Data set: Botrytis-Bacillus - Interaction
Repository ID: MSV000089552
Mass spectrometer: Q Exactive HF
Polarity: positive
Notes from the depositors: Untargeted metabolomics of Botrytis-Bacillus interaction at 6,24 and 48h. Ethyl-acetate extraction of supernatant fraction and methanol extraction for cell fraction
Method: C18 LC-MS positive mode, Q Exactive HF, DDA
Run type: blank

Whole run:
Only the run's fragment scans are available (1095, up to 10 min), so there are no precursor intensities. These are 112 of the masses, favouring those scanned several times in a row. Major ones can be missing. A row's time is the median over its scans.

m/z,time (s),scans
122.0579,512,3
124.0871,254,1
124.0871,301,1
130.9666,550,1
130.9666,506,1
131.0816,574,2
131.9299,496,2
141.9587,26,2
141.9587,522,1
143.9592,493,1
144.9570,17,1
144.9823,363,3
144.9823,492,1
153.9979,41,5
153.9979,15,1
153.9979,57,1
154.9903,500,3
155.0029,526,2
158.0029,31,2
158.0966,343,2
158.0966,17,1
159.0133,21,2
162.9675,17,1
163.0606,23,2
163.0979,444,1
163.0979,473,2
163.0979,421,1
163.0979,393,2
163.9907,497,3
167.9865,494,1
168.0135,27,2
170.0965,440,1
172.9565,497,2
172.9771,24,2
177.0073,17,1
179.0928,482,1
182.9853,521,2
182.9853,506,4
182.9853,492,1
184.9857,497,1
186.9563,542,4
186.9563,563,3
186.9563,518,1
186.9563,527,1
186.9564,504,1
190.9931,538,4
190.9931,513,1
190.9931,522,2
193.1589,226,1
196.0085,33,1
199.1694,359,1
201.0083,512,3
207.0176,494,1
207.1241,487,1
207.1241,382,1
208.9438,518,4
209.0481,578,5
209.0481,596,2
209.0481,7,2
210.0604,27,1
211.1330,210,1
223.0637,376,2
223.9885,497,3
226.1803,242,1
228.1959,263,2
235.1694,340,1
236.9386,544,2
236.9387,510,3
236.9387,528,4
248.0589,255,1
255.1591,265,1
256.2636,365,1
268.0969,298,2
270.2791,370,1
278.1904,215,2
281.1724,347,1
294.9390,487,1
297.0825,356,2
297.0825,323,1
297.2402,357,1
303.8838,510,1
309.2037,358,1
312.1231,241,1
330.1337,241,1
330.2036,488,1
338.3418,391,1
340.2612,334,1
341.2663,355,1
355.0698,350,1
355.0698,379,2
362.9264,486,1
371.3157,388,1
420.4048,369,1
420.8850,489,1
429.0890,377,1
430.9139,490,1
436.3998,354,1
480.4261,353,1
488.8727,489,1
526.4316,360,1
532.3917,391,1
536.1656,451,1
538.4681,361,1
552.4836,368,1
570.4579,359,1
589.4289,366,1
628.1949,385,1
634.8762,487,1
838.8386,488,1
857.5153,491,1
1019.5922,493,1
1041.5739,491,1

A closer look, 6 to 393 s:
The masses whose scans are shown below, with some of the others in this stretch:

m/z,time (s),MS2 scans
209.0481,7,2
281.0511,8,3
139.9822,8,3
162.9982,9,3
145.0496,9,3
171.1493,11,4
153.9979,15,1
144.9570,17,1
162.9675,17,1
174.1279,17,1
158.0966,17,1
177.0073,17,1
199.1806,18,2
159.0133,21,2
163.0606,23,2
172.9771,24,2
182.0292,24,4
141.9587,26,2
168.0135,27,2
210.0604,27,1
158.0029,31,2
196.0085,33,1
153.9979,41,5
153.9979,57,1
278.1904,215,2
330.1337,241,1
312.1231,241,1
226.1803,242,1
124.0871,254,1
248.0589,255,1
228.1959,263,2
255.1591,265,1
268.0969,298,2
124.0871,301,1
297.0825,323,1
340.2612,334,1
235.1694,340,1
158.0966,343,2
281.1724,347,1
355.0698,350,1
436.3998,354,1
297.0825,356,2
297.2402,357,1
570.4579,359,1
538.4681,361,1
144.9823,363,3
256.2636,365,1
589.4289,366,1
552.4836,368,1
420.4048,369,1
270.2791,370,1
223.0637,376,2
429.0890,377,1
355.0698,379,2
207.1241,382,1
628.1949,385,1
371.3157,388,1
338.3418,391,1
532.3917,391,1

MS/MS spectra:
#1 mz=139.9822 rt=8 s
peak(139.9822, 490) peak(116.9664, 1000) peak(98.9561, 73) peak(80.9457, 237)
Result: Reads as inorganic or metal-containing ion.

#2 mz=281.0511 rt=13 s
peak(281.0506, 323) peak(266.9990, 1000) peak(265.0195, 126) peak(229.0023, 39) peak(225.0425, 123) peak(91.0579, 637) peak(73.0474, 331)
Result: Reads as siloxane background ion.

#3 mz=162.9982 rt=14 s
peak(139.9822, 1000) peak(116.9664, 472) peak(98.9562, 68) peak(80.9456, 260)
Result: Reads as inorganic or metal-containing ion.

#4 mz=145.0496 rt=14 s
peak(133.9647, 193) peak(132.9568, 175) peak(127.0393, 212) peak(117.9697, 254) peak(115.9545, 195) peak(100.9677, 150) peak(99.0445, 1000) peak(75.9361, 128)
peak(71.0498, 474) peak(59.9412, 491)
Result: Composition C6H9O4+; not identified further. Some main peaks are unassigned, so the spectrum may be mixed.

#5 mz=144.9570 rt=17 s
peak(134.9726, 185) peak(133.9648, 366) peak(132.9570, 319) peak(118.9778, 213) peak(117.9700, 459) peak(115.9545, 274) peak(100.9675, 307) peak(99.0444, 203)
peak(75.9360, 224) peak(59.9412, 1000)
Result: Reads as inorganic or metal-containing ion.

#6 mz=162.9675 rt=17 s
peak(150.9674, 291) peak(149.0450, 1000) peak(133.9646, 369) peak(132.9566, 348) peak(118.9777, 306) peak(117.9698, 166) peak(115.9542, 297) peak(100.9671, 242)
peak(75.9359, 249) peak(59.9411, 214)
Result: Reads as inorganic or metal-containing ion.

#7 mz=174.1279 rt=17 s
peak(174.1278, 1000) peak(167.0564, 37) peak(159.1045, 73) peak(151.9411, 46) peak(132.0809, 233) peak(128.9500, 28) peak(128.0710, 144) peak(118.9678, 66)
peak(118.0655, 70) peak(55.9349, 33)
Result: C12H16N+; most likely C12H15N as [M+H]+. No structure assigned.

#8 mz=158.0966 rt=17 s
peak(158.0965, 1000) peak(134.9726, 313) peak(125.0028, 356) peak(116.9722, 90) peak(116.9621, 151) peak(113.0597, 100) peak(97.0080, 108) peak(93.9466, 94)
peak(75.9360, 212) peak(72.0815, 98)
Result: Ion formula probably C11H12N+. May be an in-source fragment. Some main peaks are unassigned, so the spectrum may be mixed.

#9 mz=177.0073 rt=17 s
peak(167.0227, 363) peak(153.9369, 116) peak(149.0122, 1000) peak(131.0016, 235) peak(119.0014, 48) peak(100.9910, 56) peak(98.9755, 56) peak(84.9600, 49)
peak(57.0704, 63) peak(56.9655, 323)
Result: Reads as calcium adduct ion (CaC4H9O5+).

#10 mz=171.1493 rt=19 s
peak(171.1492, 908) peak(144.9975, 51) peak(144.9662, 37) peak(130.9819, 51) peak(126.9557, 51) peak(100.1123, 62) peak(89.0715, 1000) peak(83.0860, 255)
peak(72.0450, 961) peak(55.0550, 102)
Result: C9H19N2O+; most likely C9H18N2O as [M+H]+. No structure assigned.
Ranked candidates for C9H18N2O [M+H]+: 0.28 3-Cyclohexyl-1,1-dimethylurea, CN(C)C(=O)NC1CCCCC1; 0.72 other
Peak formulas, by exact mass: m/z 171.1492 precursor; m/z 100.1123 C6H14N+ loss of C3H5NO; m/z 89.0715 C3H9N2O+ loss of C6H10; m/z 83.0860 C6H11+ loss of C3H8N2O; m/z 72.0450 C3H6NO+ loss of C6H13N; m/z 55.0550 C4H7+

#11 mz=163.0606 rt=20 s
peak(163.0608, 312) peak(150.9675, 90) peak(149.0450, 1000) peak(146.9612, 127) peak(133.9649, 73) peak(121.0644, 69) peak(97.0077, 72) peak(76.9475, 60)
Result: Reads as siloxane background ion.

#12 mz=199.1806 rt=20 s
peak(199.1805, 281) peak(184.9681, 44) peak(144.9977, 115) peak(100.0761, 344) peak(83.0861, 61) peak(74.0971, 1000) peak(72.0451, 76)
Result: [M+H]+ of C11H22N2O; a weak lead is 3-cyclohexyl-1,1-diethylurea, CCN(CC)C(=O)NC1CCCCC1 or something close to it. Class: Organic carbonic acids and derivatives.
Ranked candidates for C11H22N2O [M+H]+: 0.27 3-cyclohexyl-1,1-diethylurea, CCN(CC)C(=O)NC1CCCCC1; 0.73 other
Peak formulas, by exact mass: m/z 199.1805 precursor; m/z 100.0761 C5H10NO+ loss of C6H13N; m/z 83.0861 C6H11+; m/z 74.0971 C4H12N+; m/z 72.0451 C3H6NO+

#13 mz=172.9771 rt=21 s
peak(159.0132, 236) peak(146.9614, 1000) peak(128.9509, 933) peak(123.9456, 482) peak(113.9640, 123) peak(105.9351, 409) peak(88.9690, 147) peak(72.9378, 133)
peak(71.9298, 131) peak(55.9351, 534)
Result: Reads as inorganic or metal-containing ion.

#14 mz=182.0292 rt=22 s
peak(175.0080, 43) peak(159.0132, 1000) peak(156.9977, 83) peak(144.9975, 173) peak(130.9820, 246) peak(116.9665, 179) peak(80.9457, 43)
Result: Reads as inorganic or metal-containing ion. A better scan would help confirm this.

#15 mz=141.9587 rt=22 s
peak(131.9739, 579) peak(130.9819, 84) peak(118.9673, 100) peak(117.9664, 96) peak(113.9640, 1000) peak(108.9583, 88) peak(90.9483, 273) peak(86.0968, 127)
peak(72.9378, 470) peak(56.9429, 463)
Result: Reads as inorganic or metal-containing ion.

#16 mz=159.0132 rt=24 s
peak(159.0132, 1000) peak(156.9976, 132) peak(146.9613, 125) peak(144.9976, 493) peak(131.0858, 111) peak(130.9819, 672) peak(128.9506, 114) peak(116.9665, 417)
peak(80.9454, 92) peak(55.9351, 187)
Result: Reads as inorganic or metal-containing ion.

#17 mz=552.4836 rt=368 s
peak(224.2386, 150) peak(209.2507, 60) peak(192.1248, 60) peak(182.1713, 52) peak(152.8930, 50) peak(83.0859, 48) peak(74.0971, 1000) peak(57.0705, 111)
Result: Ion formula probably C30H66NO7+. This spectrum alone may not be enough to confirm it.
Peak formulas, by exact mass: m/z 224.2386 C15H30N+; m/z 83.0859 C6H11+; m/z 57.0705 C4H9+

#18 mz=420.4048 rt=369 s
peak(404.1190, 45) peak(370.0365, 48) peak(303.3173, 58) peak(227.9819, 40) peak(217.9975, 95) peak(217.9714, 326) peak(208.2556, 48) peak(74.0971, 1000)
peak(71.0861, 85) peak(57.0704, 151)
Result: By mass alone: 74.0971 C4H12N+, 71.0861 C5H11+, 57.0704 C4H9+.

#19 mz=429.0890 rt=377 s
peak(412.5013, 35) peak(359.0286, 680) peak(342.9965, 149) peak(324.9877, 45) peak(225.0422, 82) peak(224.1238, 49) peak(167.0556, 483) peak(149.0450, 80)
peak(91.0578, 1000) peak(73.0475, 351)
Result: Reads as siloxane background ion.

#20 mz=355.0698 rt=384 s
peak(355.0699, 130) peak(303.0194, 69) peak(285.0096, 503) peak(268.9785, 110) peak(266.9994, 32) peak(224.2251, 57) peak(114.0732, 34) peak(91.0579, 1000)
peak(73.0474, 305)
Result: Reads as siloxane background ion.

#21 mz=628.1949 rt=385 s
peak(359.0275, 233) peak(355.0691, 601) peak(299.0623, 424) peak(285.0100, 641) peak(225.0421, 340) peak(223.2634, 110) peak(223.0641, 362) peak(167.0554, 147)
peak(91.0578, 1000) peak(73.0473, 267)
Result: Reads as siloxane background ion.

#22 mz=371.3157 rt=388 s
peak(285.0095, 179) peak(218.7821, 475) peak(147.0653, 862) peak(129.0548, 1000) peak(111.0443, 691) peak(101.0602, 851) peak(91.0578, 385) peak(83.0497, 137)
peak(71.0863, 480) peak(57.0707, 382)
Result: Likely Di(2-ethylhexyl) adipate, CCCCC(CC)COC(=O)CCCCC(=O)OCC(CC)CCCC (C22H42O4, [M+H]+).
Ranked candidates for C22H42O4 [M+H]+: 0.87 Di(2-ethylhexyl) adipate, CCCCC(CC)COC(=O)CCCCC(=O)OCC(CC)CCCC; 0.13 other
Peak formulas, by exact mass: m/z 147.0653 C6H11O4+; m/z 129.0548 C6H9O3+; m/z 111.0443 C6H7O2+; m/z 101.0602 C5H9O2+; m/z 83.0497 C5H7O+; m/z 71.0863 C5H11+; m/z 57.0707 C4H9+ from *CCCC

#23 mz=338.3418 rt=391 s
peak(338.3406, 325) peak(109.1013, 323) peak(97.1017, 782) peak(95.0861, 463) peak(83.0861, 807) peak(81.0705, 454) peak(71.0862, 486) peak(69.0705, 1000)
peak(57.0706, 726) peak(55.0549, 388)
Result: C22H44NO+; most likely C22H43NO as [M+H]+. No structure assigned. Class: Fatty Acyls.
Peak formulas, by exact mass: m/z 338.3406 precursor; m/z 109.1013 C8H13+; m/z 97.1017 C7H13+; m/z 95.0861 C7H11+; m/z 83.0861 C6H11+; m/z 81.0705 C6H9+; m/z 71.0862 C5H11+; m/z 69.0705 C5H9+; m/z 57.0706 C4H9+; m/z 55.0549 C4H7+

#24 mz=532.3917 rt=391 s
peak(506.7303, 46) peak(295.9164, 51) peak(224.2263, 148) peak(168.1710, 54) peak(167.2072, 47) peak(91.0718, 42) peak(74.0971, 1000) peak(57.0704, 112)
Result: Composition C32H55NO3P+; not identified further. A better scan would help confirm this.
Peak formulas, by exact mass: m/z 57.0704 C4H9+

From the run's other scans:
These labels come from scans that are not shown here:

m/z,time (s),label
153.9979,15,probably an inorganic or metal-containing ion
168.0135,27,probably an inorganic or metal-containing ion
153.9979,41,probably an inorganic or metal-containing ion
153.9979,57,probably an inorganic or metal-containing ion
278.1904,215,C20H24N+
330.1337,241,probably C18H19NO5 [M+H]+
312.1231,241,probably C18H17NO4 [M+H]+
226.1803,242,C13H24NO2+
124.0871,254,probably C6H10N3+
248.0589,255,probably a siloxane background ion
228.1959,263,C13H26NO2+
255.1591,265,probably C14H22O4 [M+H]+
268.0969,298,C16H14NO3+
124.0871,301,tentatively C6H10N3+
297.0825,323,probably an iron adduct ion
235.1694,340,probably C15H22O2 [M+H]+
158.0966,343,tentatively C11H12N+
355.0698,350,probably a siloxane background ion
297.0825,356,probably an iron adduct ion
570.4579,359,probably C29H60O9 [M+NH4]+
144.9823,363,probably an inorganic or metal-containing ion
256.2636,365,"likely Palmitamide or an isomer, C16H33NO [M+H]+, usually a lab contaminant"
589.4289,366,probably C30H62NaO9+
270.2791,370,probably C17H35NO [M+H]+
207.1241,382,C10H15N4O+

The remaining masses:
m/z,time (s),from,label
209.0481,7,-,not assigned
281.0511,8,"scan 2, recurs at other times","probably a siloxane background ion (perhaps background, or a peak's tail)"
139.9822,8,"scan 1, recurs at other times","probably an inorganic or metal-containing ion (perhaps background, or a peak's tail)"
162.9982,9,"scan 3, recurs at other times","probably an inorganic or metal-containing ion (perhaps background, or a peak's tail)"
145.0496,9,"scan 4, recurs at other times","probably C6H9O4+ (the spectrum may be mixed) (perhaps background, or a peak's tail)"
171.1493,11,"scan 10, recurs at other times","probably C9H18N2O [M+H]+ (perhaps background, or a peak's tail)"
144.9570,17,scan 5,probably an inorganic or metal-containing ion
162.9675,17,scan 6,probably an inorganic or metal-containing ion
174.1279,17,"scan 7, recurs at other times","probably C12H15N [M+H]+ (perhaps background, or a peak's tail)"
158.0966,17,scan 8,tentatively C11H12N+ (the spectrum may be mixed)
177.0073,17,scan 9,probably a calcium adduct ion
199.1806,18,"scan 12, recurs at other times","tentatively 3-cyclohexyl-1,1-diethylurea or an isomer, C11H22N2O [M+H]+ (perhaps background, or a peak's tail)"
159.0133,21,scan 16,probably an inorganic or metal-containing ion
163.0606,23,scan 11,probably a siloxane background ion
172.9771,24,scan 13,probably an inorganic or metal-containing ion
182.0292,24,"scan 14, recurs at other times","probably an inorganic or metal-containing ion (perhaps background, or a peak's tail)"
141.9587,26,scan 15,probably an inorganic or metal-containing ion
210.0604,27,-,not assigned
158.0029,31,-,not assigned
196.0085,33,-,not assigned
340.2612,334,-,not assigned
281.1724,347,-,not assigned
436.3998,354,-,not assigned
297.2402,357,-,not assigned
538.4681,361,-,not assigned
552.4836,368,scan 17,tentatively C30H66NO7+
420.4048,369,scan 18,not assigned
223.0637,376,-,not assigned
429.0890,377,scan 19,probably a siloxane background ion
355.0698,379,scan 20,probably a siloxane background ion
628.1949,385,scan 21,probably a siloxane background ion
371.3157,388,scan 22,"likely Di(2-ethylhexyl) adipate, C22H42O4 [M+H]+, usually a lab contaminant"
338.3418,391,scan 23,probably C22H43NO [M+H]+
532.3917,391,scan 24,probably C32H55NO3P+